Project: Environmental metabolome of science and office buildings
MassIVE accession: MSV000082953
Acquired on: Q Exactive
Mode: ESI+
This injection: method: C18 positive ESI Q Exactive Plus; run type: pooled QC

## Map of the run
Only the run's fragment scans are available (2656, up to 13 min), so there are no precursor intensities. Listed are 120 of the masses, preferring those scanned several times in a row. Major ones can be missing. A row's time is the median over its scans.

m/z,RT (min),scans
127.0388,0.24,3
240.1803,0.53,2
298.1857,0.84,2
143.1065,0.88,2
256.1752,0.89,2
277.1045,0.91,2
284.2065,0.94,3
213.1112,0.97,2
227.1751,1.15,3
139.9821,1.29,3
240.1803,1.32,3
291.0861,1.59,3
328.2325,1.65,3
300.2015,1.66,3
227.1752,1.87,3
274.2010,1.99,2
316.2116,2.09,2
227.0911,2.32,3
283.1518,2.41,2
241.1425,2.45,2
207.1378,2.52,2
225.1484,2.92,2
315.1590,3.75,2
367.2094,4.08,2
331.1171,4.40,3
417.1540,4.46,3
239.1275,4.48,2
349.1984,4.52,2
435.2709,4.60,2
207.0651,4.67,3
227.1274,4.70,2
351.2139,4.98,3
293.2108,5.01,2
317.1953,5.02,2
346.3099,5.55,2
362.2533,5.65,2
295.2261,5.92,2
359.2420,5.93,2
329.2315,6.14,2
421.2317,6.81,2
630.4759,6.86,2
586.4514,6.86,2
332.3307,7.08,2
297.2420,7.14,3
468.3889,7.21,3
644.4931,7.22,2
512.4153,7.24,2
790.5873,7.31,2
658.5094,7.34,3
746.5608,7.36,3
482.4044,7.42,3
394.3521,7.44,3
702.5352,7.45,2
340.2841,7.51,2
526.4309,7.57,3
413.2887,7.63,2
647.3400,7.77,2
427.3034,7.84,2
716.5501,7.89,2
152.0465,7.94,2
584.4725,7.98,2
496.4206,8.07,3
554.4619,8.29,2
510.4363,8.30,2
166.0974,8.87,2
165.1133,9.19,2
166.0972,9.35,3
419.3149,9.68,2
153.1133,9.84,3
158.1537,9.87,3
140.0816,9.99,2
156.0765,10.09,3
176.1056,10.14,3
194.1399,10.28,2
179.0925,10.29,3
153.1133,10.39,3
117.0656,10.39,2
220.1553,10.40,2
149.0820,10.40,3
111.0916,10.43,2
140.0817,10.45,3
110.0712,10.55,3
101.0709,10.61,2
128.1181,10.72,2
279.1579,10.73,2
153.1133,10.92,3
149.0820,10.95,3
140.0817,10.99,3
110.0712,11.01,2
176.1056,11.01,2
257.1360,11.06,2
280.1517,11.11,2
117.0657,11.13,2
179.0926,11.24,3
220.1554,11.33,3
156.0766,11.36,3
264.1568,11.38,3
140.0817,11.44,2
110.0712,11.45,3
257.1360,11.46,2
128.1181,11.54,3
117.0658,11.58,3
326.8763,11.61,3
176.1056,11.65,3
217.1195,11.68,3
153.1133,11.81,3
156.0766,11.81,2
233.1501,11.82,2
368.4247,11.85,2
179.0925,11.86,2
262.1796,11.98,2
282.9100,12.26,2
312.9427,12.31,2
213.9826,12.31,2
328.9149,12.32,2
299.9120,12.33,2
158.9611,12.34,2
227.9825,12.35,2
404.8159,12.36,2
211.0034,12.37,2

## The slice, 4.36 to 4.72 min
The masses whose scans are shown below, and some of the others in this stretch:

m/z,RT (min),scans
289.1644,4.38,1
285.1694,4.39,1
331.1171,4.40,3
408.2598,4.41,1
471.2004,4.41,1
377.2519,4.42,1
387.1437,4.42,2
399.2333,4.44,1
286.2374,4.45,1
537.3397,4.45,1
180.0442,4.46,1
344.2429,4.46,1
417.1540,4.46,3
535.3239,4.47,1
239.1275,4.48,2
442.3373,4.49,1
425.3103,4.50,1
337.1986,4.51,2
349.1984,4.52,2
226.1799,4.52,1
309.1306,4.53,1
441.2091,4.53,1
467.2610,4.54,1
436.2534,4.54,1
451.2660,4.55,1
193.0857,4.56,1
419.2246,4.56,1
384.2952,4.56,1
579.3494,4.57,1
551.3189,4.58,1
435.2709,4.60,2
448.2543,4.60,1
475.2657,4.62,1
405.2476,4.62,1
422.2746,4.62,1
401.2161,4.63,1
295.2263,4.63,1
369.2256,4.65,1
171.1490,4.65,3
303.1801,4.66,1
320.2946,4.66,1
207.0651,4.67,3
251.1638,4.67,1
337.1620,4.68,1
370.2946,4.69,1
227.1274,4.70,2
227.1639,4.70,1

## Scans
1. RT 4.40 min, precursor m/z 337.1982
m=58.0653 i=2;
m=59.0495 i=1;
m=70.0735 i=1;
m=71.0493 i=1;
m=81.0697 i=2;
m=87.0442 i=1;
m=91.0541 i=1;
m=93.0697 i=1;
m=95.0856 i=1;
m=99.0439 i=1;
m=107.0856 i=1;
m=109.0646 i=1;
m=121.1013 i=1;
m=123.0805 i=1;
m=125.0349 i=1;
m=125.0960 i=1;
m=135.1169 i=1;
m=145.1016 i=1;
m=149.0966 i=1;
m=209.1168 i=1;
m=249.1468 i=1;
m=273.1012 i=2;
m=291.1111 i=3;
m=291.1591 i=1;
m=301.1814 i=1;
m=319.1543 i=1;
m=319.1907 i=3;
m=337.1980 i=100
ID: Low-mass fragments fit 145.1016 C11H13+, 135.1169 C10H15+, 125.0960 C8H13O+, 125.0349 C5H5N2O2+, 123.0805 C8H11O+, 121.1013 C9H13+, 109.0646 C7H9O+, 107.0856 C8H11+, 99.0439 C5H7O2+, 95.0856 C7H11+, 93.0697 C7H9+, 91.0541 C7H7+, 87.0442 C4H7O2+, 81.0697 C6H9+, 71.0493 C4H7O+, 59.0495 C3H7O+, 58.0653 C3H8N+. Commonly read as 91.0541 (benzyl or tropylium), though other structures fit. No formula scored well. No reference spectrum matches.

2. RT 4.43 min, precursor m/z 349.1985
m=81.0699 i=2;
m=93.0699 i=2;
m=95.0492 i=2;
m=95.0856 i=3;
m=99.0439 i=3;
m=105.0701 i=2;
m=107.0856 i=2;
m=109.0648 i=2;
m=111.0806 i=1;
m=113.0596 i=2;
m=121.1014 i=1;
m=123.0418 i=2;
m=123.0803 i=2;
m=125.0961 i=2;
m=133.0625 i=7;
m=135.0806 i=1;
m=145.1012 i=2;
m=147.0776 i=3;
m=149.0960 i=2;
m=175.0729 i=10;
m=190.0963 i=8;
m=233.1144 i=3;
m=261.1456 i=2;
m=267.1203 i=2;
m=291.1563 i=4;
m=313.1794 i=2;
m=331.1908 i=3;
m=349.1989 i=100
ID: Ion formula probably C18H30NaO5+. Estimated probability 0.56.
Peak assignments: 81.0699: C6H9+; 93.0699: C7H9+; 95.0492: C6H7O+; 95.0856: C7H11+; 99.0439: C5H7O2+; 105.0701: C8H9+; 107.0856: C8H11+; 109.0648: C7H9O+; 111.0806: C7H11O+; 113.0596: C6H9O2+; 121.1014: C9H13+; 123.0418: C5H8NaO2+; 123.0803: C8H11O+; 125.0961: C8H13O+; 133.0625: C7H10NaO+; 135.0806: C9H11O+; 145.1012: C11H13+; 147.0776: C8H12NaO+; 149.0960: C10H13O+; 175.0729: C9H12NaO2+; 233.1144: C12H18NaO3+; 261.1456: C14H22NaO3+; 267.1203: C12H20NaO5+; 291.1563: C15H24NaO4+; 349.1989: precursor

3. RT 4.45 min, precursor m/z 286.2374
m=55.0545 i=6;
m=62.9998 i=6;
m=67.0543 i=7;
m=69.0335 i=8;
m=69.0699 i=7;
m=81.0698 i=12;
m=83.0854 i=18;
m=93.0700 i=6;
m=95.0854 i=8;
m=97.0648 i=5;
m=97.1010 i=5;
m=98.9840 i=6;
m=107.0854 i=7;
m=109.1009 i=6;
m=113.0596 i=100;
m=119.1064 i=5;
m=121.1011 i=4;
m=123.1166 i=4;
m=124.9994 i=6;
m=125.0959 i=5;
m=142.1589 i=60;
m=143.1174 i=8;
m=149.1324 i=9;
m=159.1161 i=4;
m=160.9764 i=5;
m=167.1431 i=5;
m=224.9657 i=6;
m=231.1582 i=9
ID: Ion formula probably C16H32NO3+. Estimated probability 0.78.
Peak assignments: 55.0545: C4H7+; 67.0543: C5H7+; 69.0335: C4H5O+; 69.0699: C5H9+; 81.0698: C6H9+; 83.0854: C6H11+; 93.0700: C7H9+; 95.0854: C7H11+; 97.0648: C6H9O+; 97.1010: C7H13+; 107.0854: C8H11+; 109.1009: C8H13+; 113.0596: C6H9O2+; 119.1064: C6H15O2+; 121.1011: C9H13+; 123.1166: C9H15+; 125.0959: C8H13O+; 149.1324: C11H17+; 167.1431: C11H19O+

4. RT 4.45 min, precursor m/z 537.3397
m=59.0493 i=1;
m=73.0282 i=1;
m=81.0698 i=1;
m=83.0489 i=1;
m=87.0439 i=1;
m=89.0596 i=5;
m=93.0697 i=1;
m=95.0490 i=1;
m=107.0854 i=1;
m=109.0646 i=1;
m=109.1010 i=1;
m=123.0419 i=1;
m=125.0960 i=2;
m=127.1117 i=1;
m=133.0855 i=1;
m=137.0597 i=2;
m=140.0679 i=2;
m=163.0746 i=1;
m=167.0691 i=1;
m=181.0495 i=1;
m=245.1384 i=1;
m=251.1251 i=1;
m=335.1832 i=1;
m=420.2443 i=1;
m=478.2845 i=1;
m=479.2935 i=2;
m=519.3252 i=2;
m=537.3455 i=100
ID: Low-mass fragments fit 137.0597 C8H9O2+, 133.0855 C6H13O3+, 127.1117 C8H15O+, 125.0960 C8H13O+, 109.1010 C8H13+, 109.0646 C7H9O+, 107.0854 C8H11+, 95.0490 C6H7O+, 93.0697 C7H9+, 89.0596 C4H9O2+, 87.0439 C4H7O2+, 83.0489 C5H7O+, 81.0698 C6H9+, 73.0282 C3H5O2+, 59.0493 C3H7O+. Commonly read as 133.0855 (polyethylene glycol unit), 89.0596 (polyethylene glycol unit), though other structures fit. No formula scored well. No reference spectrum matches.

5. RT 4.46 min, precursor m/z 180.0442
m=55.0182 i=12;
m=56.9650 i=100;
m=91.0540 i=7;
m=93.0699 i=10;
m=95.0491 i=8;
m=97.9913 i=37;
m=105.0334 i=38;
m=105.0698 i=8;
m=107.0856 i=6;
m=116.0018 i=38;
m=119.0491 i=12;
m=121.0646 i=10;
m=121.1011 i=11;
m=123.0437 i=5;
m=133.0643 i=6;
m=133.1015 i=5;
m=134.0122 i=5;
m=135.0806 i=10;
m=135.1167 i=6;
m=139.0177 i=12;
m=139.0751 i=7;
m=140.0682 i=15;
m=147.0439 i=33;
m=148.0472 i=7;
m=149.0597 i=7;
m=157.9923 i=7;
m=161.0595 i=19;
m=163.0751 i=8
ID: Reads as calcium adduct ion (CaC6H10N3O+). This scan alone may not settle the call. Estimated probability 0.92.

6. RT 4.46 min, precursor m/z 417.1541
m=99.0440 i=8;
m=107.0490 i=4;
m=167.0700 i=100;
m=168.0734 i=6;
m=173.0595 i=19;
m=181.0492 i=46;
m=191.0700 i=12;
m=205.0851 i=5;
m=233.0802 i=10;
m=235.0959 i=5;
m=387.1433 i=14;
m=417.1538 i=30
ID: [M+H-H2O]+ of C22H26O9; best candidate, uncertain: Ciwujiatone, COc1cc(C(=O)C2COC(c3cc(OC)c(O)c(OC)c3)C2CO)cc(OC)c1O. Estimated probability 0.57. Likely class: Furanoid lignans.
Peak assignments: 99.0440: C5H7O2+; 107.0490: C7H7O+; 167.0700: C9H11O3+; 173.0595: C11H9O2+; 181.0492: C9H9O4+; 191.0700: C11H11O3+; 205.0851: C12H13O3+; 233.0802: C13H13O4+; 235.0959: C13H15O4+; 387.1433: C21H23O7+; 417.1538: precursor
Structure candidates for C22H26O9 [M+H-H2O]+, most likely first: Ciwujiatone, COc1cc(C(=O)C2COC(c3cc(OC)c(O)c(OC)c3)C2CO)cc(OC)c1O (0.57); COc1cc(C2OCC3C2COC3(O)c2cc(OC)c(O)c(OC)c2)cc(OC)c1O (in silico) (0.03); something else (0.40)

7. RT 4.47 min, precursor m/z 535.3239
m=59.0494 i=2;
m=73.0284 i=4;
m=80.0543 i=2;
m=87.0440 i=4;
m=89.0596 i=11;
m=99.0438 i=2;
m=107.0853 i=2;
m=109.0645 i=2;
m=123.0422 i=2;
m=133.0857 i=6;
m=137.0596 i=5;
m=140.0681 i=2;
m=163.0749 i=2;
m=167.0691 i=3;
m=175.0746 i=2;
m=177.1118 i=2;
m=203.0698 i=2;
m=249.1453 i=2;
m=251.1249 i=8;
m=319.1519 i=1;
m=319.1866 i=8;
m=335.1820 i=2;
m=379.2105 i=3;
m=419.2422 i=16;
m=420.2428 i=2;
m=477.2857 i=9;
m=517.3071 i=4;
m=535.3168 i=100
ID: Low-mass fragments fit 133.0857 C6H13O3+, 109.0645 C7H9O+, 107.0853 C8H11+, 99.0438 C5H7O2+, 89.0596 C4H9O2+, 87.0440 C4H7O2+, 73.0284 C3H5O2+, 59.0494 C3H7O+. Commonly read as 133.0857 (polyethylene glycol unit), 89.0596 (polyethylene glycol unit), though other structures fit. No formula scored well. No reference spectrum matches.

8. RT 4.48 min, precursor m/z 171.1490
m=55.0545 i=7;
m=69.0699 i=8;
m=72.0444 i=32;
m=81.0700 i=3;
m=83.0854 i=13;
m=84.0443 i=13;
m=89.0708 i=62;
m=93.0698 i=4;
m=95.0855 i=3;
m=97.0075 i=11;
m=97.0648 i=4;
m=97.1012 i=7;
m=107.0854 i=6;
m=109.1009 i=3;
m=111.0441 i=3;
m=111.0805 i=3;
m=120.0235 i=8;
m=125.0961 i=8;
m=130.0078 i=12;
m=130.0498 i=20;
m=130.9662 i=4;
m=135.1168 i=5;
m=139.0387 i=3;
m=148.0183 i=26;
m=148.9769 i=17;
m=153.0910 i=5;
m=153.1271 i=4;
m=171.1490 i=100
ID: Likely formula C9H18N2O ([M+H]+, ion C9H19N2O+). Estimated probability 0.88.
Peak assignments: 55.0545: C4H7+; 69.0699: C5H9+; 72.0444: C3H6NO+; 81.0700: C6H9+; 83.0854: C6H11+; 84.0443: C4H6NO+; 89.0708: C3H9N2O+; 93.0698: C7H9+; 95.0855: C7H11+; 97.0648: C6H9O+; 97.1012: C7H13+; 107.0854: C8H11+; 109.1009: C8H13+; 111.0805: C7H11O+; 125.0961: C8H13O+; 171.1490: precursor
Structure candidates for C9H18N2O [M+H]+, most likely first: 3-Cyclohexyl-1,1-dimethylurea, CN(C)C(=O)NC1CCCCC1 (0.14); something else (0.86)

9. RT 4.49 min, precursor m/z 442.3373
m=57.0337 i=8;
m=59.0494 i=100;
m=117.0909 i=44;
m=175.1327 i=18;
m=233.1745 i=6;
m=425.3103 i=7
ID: Likely PPG (7), CC(O)COC(C)COC(C)COC(C)COC(C)COC(C)COC(C)CO (C21H44O8, [M+NH4]+). Estimated probability 0.86. Likely class: Organooxygen compounds.
Peak assignments: 57.0337: C3H5O+; 59.0494: C3H7O+; 117.0909: C6H13O2+; 175.1327: C9H19O3+; 233.1745: C12H25O4+; 425.3103: C21H45O8+
Structure candidates for C21H44O8 [M+NH4]+, most likely first: PPG (7), CC(O)COC(C)COC(C)COC(C)COC(C)COC(C)COC(C)CO (0.86); CC(O)COCC(C)OCC(C)OCC(C)OCC(C)OCC(C)OCC(C)O (0.03); something else (0.11)

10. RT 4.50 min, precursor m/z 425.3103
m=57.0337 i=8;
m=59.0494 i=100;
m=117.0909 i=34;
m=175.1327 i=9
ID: Appears at about the same time as scan 9, and the two masses fit one molecule, C21H44O8, as [M+NH4]+ there and [M+H]+ here. C21H44O8, seen as [M+H]+. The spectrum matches PPG (7), CC(O)COC(C)COC(C)COC(C)COC(C)COC(C)COC(C)CO (MSI level 2). (Organic oxygen compounds > Organooxygen compounds).
Peak assignments: 57.0337: C3H5O+; 59.0494: C3H7O+; 117.0909: C6H13O2+; 175.1327: C9H19O3+

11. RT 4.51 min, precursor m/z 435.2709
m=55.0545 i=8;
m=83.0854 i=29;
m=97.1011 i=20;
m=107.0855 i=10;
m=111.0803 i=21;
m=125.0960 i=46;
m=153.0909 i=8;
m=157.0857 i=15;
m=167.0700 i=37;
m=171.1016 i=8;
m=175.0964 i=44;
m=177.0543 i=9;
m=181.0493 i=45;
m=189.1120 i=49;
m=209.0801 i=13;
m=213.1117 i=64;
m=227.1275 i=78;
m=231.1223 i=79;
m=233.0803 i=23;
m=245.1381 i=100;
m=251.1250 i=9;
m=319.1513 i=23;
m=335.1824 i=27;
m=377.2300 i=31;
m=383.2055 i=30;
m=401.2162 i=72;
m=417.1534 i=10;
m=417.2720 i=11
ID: Low-mass fragments fit 171.1016 C9H15O3+, 157.0857 C8H13O3+, 153.0909 C9H13O2+, 125.0960 C8H13O+, 111.0803 C7H11O+, 107.0855 C8H11+, 97.1011 C7H13+, 83.0854 C6H11+, 55.0545 C4H7+. Candidate ion formulas, none certain: C23H40NaO6+ 0.16. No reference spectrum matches.

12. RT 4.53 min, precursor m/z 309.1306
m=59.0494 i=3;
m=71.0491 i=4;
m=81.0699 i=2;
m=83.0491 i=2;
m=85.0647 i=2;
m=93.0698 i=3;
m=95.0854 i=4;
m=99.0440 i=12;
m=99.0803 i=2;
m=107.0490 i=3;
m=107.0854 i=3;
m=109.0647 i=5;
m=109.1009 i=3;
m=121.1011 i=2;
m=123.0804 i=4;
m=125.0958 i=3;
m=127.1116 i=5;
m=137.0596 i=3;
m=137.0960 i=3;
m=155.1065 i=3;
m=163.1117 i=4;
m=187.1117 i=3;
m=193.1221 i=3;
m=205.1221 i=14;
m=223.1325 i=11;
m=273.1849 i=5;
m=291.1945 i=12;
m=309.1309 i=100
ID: Ion formula probably C14H22NaO6+. This ion alone may not settle the call. Estimated probability 0.87.
Peak assignments: 59.0494: C3H7O+; 71.0491: C4H7O+; 81.0699: C6H9+; 83.0491: C5H7O+; 85.0647: C5H9O+; 93.0698: C7H9+; 95.0854: C7H11+; 99.0440: C5H7O2+; 99.0803: C6H11O+; 107.0490: C7H7O+; 107.0854: C8H11+; 109.0647: C7H9O+; 109.1009: C8H13+; 121.1011: C9H13+; 123.0804: C8H11O+; 125.0958: C8H13O+; 127.1116: C8H15O+; 137.0596: C8H9O2+; 137.0960: C9H13O+; 155.1065: C9H15O2+; 163.1117: C11H15O+; 187.1117: C13H15O+; 193.1221: C12H17O2+; 205.1221: C13H17O2+; 223.1325: C13H19O3+; 309.1309: precursor

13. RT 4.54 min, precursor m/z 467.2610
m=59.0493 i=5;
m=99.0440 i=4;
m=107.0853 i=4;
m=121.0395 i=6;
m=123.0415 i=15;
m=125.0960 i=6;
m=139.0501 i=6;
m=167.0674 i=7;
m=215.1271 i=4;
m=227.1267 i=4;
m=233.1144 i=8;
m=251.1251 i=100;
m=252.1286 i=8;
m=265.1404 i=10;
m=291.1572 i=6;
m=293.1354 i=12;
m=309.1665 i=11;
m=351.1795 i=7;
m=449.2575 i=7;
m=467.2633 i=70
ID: Ion formula probably C23H40NaO8+. This spectrum alone may not be enough to confirm it. Estimated probability 0.58.
Peak assignments: 59.0493: C3H7O+; 99.0440: C5H7O2+; 107.0853: C8H11+; 123.0415: C5H8NaO2+; 125.0960: C8H13O+; 167.0674: C7H12NaO3+; 215.1271: C11H19O4+; 227.1267: C12H19O4+; 233.1144: C12H18NaO3+; 251.1251: C12H20NaO4+; 265.1404: C13H22NaO4+; 291.1572: C15H24NaO4+; 293.1354: C14H22NaO5+; 309.1665: C15H26NaO5+; 467.2633: precursor

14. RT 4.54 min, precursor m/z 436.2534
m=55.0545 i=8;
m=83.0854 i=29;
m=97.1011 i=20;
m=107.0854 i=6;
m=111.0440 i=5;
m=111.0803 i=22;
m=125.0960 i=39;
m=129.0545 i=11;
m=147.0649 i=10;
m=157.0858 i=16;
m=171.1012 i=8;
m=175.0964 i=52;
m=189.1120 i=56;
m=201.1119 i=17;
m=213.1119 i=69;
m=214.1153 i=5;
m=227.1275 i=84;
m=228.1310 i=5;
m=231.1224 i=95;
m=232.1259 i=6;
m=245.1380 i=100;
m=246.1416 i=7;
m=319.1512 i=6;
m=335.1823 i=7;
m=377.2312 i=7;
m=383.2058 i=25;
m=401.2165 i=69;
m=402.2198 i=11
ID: Ion formula probably C20H38NO9+.
Peak assignments: 55.0545: C4H7+; 83.0854: C6H11+; 97.1011: C7H13+; 107.0854: C8H11+; 111.0440: C6H7O2+; 111.0803: C7H11O+; 125.0960: C8H13O+; 129.0545: C6H9O3+; 147.0649: C6H11O4+; 157.0858: C8H13O3+; 171.1012: C9H15O3+; 175.0964: C8H15O4+; 189.1120: C9H17O4+; 201.1119: C10H17O4+; 213.1119: C11H17O4+; 227.1275: C12H19O4+; 231.1224: C11H19O5+; 245.1380: C12H21O5+; 383.2058: C20H31O7+; 401.2165: C20H33O8+

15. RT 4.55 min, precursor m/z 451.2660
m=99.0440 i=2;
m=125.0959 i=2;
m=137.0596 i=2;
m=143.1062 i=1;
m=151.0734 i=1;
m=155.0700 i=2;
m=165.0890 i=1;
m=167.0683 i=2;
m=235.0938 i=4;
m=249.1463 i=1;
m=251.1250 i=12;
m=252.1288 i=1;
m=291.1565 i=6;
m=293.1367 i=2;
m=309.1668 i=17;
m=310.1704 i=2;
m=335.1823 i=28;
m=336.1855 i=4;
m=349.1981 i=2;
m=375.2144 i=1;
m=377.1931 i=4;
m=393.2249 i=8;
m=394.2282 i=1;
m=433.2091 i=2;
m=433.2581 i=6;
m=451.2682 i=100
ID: Ion formula probably C23H40NaO7+. This scan alone may not settle the call. Estimated probability 0.70.
Peak assignments: 99.0440: C5H7O2+; 125.0959: C8H13O+; 137.0596: C8H9O2+; 143.1062: C8H15O2+; 151.0734: C7H12NaO2+; 155.0700: C8H11O3+; 165.0890: C8H14NaO2+; 167.0683: C7H12NaO3+; 235.0938: C11H16NaO4+; 249.1463: C13H22NaO3+; 251.1250: C12H20NaO4+; 291.1565: C15H24NaO4+; 293.1367: C14H22NaO5+; 309.1668: C15H26NaO5+; 335.1823: C17H28NaO5+; 349.1981: C18H30NaO5+; 375.2144: C20H32NaO5+; 377.1931: C19H30NaO6+; 393.2249: C20H34NaO6+; 451.2682: precursor

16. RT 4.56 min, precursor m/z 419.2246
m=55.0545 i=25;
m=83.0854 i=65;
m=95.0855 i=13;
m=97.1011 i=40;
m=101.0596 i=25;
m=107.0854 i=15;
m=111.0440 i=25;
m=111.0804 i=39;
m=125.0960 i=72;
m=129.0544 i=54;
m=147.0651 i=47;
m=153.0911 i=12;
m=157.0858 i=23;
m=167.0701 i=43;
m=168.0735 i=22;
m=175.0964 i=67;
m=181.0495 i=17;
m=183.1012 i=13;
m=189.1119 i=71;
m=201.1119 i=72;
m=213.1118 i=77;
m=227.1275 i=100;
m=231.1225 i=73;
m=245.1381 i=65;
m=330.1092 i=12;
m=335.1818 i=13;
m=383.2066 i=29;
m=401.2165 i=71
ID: Reads as magnesium adduct ion (MgC17H36N4O4Cl+). Estimated probability 0.58.

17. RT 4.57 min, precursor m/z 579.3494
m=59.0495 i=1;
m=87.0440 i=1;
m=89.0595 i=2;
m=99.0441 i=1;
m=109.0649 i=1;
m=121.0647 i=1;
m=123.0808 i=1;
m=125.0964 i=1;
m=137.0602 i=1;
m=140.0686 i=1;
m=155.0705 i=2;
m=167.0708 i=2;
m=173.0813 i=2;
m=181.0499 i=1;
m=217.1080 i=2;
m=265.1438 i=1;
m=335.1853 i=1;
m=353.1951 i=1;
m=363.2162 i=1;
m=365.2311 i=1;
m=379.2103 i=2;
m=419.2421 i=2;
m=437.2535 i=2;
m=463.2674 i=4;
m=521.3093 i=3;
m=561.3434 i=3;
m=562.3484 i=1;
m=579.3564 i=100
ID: Low-mass fragments fit 155.0705 C8H11O3+, 125.0964 C8H13O+, 123.0808 C8H11O+, 121.0647 C8H9O+, 109.0649 C7H9O+, 99.0441 C5H7O2+, 89.0595 C4H9O2+, 87.0440 C4H7O2+, 59.0495 C3H7O+. Commonly read as 89.0595 (polyethylene glycol unit), though other structures fit. No formula scored well. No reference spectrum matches.

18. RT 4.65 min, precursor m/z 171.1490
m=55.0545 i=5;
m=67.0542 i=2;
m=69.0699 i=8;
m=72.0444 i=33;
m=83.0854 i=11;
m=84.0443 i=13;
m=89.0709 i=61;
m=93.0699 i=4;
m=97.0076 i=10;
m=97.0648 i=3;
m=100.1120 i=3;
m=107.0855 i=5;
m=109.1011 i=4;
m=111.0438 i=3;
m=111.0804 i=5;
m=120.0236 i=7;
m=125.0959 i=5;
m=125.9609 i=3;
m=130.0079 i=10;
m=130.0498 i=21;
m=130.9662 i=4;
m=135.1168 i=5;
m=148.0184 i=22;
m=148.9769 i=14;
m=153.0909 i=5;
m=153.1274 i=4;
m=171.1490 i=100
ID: Likely formula C9H18N2O ([M+H]+, ion C9H19N2O+). Estimated probability 0.89.
Peak assignments: 55.0545: C4H7+; 67.0542: C5H7+; 69.0699: C5H9+; 72.0444: C3H6NO+; 83.0854: C6H11+; 84.0443: C4H6NO+; 89.0709: C3H9N2O+; 93.0699: C7H9+; 97.0648: C6H9O+; 100.1120: C6H14N+; 107.0855: C8H11+; 109.1011: C8H13+; 111.0804: C7H11O+; 125.0959: C8H13O+; 171.1490: precursor
Structure candidates for C9H18N2O [M+H]+, most likely first: 3-Cyclohexyl-1,1-dimethylurea, CN(C)C(=O)NC1CCCCC1 (0.14); something else (0.86)

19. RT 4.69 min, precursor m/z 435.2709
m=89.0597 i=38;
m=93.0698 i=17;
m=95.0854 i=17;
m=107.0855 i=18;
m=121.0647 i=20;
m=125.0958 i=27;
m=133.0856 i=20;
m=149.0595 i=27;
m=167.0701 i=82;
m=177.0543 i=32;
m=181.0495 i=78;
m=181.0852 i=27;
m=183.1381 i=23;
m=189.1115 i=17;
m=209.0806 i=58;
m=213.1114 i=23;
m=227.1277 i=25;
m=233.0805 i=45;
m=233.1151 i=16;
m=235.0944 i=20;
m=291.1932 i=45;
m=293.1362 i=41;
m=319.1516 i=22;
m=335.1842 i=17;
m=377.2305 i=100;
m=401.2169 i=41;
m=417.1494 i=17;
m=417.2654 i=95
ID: Low-mass fragments fit 133.0856 C6H13O3+, 125.0958 C8H13O+, 121.0647 C8H9O+, 107.0855 C8H11+, 95.0854 C7H11+, 93.0698 C7H9+, 89.0597 C4H9O2+. Commonly read as 133.0856 (polyethylene glycol unit), 89.0597 (polyethylene glycol unit), though other structures fit. No formula scored well. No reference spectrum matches.

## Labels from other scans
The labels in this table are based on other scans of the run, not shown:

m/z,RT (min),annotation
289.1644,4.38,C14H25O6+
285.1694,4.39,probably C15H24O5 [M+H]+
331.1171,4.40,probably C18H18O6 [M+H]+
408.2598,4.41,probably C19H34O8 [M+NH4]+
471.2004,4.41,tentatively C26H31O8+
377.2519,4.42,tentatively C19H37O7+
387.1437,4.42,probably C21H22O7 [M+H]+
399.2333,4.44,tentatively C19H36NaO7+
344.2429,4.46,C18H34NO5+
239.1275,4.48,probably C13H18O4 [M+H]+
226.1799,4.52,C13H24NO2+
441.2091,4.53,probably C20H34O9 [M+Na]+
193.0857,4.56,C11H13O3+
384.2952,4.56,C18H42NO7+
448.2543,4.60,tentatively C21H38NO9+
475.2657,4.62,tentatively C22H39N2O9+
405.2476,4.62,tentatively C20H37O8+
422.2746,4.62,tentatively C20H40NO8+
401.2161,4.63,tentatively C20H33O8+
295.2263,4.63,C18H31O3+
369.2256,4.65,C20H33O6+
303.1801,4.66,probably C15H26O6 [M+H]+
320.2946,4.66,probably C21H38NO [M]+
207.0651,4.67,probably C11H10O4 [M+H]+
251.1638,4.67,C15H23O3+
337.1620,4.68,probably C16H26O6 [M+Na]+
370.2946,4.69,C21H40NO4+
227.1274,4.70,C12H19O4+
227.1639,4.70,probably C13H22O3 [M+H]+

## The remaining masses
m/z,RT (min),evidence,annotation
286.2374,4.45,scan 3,tentatively C16H32NO3+
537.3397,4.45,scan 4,no label
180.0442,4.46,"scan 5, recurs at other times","probably a calcium adduct ion (perhaps background, or a peak's tail)"
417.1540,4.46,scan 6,"tentatively Ciwujiatone, C22H26O9 [M+H-H2O]+"
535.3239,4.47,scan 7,no label
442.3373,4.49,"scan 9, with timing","probably [M+NH4]+ of the molecule that gives 425.3103 (putatively PPG (7)), usually a lab contaminant"
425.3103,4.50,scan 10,"putatively PPG (7), C21H44O8 [M+H]+, usually a lab contaminant"
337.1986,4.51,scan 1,no label
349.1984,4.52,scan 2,tentatively C18H30NaO5+
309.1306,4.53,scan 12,tentatively C14H22NaO6+
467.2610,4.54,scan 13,tentatively C23H40NaO8+
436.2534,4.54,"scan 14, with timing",probably [M+NH4]+ of the molecule that gives 441.2091 (C20H34O9)
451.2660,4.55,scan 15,tentatively C23H40NaO7+
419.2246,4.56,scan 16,probably a magnesium adduct ion
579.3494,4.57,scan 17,no label
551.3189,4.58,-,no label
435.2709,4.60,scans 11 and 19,no label
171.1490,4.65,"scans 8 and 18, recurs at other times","probably C9H18N2O [M+H]+ (perhaps background, or a peak's tail)"

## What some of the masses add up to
- At 4.50 min, 2 masses probably come from one molecule, putatively PPG (7) (C21H44O8), usually a lab contaminant: 425.3103 [M+H]+ and 442.3373 [M+NH4]+.
- At 4.53 min, 2 masses probably come from one molecule, C20H34O9: 441.2091 [M+Na]+ and 436.2534 [M+NH4]+.